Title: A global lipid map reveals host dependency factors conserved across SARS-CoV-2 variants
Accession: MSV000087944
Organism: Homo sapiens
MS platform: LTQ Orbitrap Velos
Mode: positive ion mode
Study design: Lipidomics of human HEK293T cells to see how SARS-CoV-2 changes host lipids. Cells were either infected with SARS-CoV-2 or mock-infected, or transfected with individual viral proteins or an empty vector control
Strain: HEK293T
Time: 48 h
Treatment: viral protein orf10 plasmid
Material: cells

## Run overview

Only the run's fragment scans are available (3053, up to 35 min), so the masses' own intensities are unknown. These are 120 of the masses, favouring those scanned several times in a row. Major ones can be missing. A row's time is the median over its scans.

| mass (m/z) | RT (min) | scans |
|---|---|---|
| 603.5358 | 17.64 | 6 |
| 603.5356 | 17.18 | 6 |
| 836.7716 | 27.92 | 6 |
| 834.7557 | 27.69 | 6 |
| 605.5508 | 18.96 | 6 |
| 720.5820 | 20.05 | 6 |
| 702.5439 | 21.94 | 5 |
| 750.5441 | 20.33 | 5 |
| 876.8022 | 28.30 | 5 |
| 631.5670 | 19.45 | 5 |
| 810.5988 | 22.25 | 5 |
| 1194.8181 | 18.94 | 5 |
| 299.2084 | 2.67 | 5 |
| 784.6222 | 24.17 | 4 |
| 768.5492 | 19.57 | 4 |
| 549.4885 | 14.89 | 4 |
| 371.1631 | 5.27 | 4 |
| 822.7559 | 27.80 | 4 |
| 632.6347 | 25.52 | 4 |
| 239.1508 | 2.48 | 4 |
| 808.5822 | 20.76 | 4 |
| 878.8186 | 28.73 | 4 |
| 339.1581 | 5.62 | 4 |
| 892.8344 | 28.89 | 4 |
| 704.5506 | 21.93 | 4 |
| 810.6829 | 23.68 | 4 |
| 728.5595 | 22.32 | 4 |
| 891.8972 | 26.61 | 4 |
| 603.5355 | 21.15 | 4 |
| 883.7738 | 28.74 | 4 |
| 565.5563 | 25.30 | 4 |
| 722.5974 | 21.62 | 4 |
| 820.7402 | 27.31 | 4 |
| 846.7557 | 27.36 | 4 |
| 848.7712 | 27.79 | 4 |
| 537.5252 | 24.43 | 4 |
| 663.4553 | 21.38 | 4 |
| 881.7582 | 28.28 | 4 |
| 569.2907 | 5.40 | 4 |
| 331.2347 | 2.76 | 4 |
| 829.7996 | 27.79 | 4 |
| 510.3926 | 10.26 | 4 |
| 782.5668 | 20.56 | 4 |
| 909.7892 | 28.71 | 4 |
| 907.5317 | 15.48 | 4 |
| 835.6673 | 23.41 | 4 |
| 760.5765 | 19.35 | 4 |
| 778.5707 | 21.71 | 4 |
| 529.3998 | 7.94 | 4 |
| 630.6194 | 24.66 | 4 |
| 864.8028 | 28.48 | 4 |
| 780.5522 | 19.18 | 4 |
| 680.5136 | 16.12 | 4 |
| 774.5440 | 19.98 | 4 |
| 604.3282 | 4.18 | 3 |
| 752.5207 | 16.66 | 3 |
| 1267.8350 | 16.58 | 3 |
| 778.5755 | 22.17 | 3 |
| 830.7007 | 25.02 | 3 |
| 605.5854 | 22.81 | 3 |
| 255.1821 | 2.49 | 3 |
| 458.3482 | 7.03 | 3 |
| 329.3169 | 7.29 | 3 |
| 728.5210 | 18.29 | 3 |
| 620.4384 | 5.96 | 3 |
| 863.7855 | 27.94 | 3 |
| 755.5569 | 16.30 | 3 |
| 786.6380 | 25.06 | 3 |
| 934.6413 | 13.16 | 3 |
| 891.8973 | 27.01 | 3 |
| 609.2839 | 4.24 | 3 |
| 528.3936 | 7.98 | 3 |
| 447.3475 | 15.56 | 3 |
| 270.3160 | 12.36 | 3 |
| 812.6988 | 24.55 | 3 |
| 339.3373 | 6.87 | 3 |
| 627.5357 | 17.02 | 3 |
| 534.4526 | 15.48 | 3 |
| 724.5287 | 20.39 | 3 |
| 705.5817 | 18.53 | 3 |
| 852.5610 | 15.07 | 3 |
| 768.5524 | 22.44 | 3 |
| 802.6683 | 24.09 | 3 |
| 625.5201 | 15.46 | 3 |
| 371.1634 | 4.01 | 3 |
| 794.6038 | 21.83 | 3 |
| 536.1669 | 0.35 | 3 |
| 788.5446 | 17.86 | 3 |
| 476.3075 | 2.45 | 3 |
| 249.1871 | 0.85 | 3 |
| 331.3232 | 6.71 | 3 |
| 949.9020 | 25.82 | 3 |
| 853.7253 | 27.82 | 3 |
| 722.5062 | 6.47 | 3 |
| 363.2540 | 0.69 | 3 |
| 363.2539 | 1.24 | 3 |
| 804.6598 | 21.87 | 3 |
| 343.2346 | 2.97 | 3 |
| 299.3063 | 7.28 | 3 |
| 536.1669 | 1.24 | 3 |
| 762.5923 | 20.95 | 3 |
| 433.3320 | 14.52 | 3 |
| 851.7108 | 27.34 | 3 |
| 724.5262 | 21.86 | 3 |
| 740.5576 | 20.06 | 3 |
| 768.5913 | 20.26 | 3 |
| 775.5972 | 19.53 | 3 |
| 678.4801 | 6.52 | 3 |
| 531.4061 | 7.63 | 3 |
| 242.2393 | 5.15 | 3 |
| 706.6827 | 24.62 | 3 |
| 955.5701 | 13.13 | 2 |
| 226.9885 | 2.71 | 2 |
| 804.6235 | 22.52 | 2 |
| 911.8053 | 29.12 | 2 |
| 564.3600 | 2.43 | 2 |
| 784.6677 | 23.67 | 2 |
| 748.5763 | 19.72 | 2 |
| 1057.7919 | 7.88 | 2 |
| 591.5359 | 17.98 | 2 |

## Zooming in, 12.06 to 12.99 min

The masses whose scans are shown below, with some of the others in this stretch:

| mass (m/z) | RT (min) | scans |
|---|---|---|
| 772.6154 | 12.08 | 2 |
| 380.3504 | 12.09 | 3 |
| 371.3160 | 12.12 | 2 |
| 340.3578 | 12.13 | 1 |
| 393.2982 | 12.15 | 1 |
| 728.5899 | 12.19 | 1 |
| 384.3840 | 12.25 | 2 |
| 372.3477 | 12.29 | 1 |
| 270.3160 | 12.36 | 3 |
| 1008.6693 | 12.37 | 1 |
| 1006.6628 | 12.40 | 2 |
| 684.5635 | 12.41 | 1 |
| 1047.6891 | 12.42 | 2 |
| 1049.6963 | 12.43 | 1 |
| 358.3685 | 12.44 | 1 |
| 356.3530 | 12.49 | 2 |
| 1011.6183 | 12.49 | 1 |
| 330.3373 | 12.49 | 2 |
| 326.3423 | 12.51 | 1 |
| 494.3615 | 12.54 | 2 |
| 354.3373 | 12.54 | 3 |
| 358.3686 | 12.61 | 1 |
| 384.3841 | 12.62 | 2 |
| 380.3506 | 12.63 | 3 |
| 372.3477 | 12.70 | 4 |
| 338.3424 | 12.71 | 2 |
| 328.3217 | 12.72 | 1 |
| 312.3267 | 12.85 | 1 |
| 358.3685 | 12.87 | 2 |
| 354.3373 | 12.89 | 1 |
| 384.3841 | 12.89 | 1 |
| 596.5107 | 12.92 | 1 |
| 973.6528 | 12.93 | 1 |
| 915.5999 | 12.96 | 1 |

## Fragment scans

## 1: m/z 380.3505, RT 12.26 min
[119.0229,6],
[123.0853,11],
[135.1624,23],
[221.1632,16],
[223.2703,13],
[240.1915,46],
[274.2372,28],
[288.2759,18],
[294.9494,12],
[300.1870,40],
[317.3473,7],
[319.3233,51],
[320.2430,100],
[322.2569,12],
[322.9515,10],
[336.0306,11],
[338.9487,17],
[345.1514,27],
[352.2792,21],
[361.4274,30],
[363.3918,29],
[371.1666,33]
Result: Ion formula probably C22H47NNaO2+. Another ion of the same compound would help confirm this. Some main peaks are unassigned, so the spectrum may be mixed.

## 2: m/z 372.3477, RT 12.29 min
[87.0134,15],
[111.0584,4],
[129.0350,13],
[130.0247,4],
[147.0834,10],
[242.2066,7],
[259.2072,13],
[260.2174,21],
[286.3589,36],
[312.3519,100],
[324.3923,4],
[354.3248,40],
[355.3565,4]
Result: Ion formula probably C22H46NO3+. Some main peaks are unassigned, so the spectrum may be mixed.

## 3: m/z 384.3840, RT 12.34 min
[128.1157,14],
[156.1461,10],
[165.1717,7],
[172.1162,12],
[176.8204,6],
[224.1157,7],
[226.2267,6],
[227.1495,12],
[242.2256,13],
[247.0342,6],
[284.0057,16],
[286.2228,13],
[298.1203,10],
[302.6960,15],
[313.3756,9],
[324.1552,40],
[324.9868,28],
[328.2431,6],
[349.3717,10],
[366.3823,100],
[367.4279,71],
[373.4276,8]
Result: Ion formula probably C24H50NO2+. Some main peaks are unassigned, so the spectrum may be mixed.

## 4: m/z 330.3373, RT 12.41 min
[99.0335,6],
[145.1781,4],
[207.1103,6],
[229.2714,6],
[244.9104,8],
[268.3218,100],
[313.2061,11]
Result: Ion formula probably C20H44NO2+.

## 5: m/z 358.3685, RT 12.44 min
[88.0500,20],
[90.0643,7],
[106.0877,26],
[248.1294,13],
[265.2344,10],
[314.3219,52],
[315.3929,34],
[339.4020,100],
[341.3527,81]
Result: Ion formula probably C22H48NO2+.

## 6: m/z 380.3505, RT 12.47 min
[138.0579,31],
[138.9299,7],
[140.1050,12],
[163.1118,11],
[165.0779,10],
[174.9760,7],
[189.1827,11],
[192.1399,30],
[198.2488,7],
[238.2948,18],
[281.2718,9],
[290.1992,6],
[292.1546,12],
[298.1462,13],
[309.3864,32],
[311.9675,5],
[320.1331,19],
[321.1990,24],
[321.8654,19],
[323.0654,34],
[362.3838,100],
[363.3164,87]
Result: Ion formula probably C22H47NNaO2+. Another ion of the same compound would help confirm this. Some main peaks are unassigned, so the spectrum may be mixed.

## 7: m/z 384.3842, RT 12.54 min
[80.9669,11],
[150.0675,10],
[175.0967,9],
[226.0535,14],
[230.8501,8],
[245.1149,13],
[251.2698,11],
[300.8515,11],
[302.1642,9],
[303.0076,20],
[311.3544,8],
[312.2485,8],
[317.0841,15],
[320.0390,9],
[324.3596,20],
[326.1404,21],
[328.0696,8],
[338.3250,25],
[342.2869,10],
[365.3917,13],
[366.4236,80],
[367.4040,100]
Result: Ion formula probably C24H50NO2+. Some main peaks are unassigned, so the spectrum may be mixed.

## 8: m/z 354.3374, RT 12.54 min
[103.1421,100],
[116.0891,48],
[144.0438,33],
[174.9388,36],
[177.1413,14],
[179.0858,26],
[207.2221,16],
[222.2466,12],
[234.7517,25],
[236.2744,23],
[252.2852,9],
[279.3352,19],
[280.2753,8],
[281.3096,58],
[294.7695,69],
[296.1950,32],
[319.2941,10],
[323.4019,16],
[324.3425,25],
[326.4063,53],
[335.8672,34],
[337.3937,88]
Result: Ion formula probably C22H44NO2+. A better scan would help confirm this. Some main peaks are unassigned, so the spectrum may be mixed.

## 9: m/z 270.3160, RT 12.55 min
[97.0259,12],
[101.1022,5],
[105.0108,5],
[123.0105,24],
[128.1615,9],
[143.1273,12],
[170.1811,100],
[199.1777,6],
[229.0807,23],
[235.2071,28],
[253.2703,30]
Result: Ion formula probably C18H40N+. Some main peaks are unassigned, so the spectrum may be mixed.

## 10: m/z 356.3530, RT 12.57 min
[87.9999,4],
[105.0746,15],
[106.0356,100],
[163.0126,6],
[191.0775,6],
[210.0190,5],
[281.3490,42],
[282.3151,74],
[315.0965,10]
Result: Ion C22H46NO2+, likely [M+H]+ of C22H45NO2; structure open.

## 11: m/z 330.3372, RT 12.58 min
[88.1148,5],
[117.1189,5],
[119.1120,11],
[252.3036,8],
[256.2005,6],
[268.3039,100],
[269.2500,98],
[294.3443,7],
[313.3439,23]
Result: Ion formula probably C20H44NO2+. A better scan would help confirm this. Some main peaks are unassigned, so the spectrum may be mixed.

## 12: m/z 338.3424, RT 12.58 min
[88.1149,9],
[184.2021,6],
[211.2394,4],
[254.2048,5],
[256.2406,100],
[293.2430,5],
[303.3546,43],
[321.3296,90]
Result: Ion formula probably C22H44NO+. A better scan would help confirm this. Some main peaks are unassigned, so the spectrum may be mixed.

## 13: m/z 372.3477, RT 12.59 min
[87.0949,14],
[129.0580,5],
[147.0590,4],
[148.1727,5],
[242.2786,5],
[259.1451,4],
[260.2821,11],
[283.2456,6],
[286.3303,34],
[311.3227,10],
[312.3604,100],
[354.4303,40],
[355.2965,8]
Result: Ion formula probably C22H46NO3+.

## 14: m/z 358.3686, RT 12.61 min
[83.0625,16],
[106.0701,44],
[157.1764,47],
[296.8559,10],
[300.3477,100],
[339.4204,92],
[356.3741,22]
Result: Ion formula probably C22H48NO2+. Some main peaks are unassigned, so the spectrum may be mixed.

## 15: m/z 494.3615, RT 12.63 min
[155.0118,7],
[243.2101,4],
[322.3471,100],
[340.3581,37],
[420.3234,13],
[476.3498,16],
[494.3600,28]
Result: Probably LPE O-20:1, C25H52NO6P, as [M+H]+. (p = 0.90).
Annotated peaks:
  322.3471 = C22H44N+ loss of C3H9O6P
  340.3581 = C22H46NO+ loss of C3H7O5P
  420.3234 = C22H47NO4P+ loss of C3H6O2
  476.3498 = C25H51NO5P+ loss of H2O
  494.3600 = C25H53NO6P+ (precursor)

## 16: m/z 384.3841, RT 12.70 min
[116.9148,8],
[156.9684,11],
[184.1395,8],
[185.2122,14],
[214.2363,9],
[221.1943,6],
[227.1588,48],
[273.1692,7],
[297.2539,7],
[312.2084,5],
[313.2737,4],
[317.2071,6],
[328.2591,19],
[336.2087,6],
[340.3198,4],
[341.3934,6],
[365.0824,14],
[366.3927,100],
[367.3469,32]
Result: Ion formula probably C24H50NO2+. Some main peaks are unassigned, so the spectrum may be mixed.

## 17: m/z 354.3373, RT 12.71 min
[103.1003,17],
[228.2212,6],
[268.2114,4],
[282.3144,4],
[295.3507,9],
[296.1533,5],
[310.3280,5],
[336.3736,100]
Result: Ion formula probably C22H44NO2+. A better scan would help confirm this. Some main peaks are unassigned, so the spectrum may be mixed.

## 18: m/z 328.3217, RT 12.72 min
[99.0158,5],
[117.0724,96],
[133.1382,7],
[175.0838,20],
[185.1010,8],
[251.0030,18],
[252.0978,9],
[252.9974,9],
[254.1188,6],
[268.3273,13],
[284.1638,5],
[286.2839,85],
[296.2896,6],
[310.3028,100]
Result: Composition C20H42NO2+; not identified further. Some main peaks are unassigned, so the spectrum may be mixed.

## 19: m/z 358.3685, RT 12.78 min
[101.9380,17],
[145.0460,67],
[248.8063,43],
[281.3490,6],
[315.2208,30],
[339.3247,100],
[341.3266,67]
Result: Ion formula probably C22H48NO2+. Some main peaks are unassigned, so the spectrum may be mixed.

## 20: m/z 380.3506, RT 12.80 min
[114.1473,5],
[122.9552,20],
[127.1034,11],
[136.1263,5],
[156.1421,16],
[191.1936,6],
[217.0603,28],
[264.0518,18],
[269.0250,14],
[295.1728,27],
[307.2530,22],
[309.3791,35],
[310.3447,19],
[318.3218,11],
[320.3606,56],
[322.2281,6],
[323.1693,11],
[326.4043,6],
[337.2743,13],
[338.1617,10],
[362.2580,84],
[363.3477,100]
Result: Composition C22H47NNaO2+; not identified further. Another ion of the same compound would help confirm this. Some main peaks are unassigned, so the spectrum may be mixed.

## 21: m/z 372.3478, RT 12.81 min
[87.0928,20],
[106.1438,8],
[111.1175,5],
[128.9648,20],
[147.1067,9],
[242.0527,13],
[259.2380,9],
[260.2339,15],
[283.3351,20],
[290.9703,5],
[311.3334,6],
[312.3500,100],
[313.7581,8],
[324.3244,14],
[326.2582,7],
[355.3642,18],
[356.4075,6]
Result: Ion formula probably C22H46NO3+.

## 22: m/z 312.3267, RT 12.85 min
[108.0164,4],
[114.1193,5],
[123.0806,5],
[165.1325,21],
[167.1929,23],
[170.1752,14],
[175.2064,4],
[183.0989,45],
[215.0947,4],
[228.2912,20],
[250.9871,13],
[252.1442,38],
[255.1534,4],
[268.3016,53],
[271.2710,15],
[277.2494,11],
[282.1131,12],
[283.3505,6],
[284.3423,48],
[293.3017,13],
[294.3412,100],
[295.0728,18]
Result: Ion formula probably C20H42NO+. A better scan would help confirm this. Some main peaks are unassigned, so the spectrum may be mixed.

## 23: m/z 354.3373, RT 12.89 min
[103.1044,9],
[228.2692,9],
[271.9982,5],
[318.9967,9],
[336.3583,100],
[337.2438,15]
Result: Ion formula probably C22H44NO2+. Some main peaks are unassigned, so the spectrum may be mixed.

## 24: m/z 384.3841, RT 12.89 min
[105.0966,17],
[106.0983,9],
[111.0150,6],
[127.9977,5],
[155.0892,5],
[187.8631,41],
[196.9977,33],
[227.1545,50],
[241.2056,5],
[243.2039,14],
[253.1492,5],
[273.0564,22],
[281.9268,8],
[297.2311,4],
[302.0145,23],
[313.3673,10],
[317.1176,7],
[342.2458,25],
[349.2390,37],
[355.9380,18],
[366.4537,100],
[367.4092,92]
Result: Ion formula probably C24H50NO2+. Some main peaks are unassigned, so the spectrum may be mixed.

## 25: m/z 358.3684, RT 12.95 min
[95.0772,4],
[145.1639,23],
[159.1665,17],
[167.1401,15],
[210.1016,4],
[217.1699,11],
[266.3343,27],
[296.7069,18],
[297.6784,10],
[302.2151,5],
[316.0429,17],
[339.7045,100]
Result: Ion formula probably C22H48NO2+. Some main peaks are unassigned, so the spectrum may be mixed.

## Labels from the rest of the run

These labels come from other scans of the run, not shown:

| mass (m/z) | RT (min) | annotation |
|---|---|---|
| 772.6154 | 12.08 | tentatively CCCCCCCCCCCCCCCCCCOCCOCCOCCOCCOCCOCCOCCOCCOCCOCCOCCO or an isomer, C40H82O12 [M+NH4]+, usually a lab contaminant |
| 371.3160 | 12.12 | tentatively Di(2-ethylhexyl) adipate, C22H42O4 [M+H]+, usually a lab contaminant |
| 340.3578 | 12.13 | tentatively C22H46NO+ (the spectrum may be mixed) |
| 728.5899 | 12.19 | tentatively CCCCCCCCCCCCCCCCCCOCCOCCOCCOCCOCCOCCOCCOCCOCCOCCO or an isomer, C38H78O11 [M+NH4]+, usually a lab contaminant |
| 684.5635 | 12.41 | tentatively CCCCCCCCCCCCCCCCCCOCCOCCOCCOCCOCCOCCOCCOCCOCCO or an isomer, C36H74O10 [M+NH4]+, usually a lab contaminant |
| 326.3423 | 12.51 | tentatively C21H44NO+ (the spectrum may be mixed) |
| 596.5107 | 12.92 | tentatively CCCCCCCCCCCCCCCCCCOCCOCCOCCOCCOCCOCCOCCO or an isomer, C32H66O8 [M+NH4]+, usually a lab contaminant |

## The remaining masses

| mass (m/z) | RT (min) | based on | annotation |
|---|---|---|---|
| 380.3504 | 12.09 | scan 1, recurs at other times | tentatively C22H47NNaO2+ (the spectrum may be mixed) (perhaps background, or a peak's tail) |
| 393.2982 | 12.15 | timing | probably [M+Na]+ of the molecule that gives 371.3160 (tentatively Di(2-ethylhexyl) adipate), usually a lab contaminant |
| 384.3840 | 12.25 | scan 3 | tentatively C24H50NO2+ (the spectrum may be mixed) |
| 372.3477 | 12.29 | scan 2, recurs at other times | tentatively C22H46NO3+ (the spectrum may be mixed) (perhaps background, or a peak's tail) |
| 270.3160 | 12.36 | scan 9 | tentatively C18H40N+ (the spectrum may be mixed) |
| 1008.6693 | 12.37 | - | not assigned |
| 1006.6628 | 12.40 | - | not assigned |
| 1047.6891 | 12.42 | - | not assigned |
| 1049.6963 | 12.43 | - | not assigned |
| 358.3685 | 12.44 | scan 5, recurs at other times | tentatively C22H48NO2+ (perhaps background, or a peak's tail) |
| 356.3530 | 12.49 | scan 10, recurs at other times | probably C22H45NO2 [M+H]+ (perhaps background, or a peak's tail) |
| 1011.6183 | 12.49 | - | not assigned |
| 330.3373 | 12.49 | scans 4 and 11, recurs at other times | tentatively C20H44NO2+ (perhaps background, or a peak's tail) |
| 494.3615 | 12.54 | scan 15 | likely LPE O-20:1, C25H52NO6P [M+H]+ |
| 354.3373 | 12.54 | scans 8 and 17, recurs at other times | tentatively C22H44NO2+ (the spectrum may be mixed) (perhaps background, or a peak's tail) |
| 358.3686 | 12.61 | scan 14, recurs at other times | tentatively C22H48NO2+ (the spectrum may be mixed) (perhaps background, or a peak's tail) |
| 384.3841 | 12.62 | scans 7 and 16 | tentatively C24H50NO2+ (the spectrum may be mixed) |
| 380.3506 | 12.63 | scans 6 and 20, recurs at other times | tentatively C22H47NNaO2+ (the spectrum may be mixed) (perhaps background, or a peak's tail) |
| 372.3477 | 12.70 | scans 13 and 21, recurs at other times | tentatively C22H46NO3+ (perhaps background, or a peak's tail) |
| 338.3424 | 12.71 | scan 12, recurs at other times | tentatively C22H44NO+ (the spectrum may be mixed) (perhaps background, or a peak's tail) |
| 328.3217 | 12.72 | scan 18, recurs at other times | probably C20H42NO2+ (the spectrum may be mixed) (perhaps background, or a peak's tail) |
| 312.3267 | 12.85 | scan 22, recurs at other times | tentatively C20H42NO+ (the spectrum may be mixed) (perhaps background, or a peak's tail) |
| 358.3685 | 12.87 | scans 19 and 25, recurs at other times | tentatively C22H48NO2+ (the spectrum may be mixed) (perhaps background, or a peak's tail) |
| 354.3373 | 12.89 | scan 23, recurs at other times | tentatively C22H44NO2+ (the spectrum may be mixed) (perhaps background, or a peak's tail) |
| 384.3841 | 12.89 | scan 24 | tentatively C24H50NO2+ (the spectrum may be mixed) |
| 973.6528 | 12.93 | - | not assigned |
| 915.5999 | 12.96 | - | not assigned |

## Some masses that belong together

- At 12.12 min, 2 masses probably come from one molecule, tentatively Di(2-ethylhexyl) adipate (C22H42O4), usually a lab contaminant: 371.3160 [M+H]+ and 393.2982 [M+Na]+.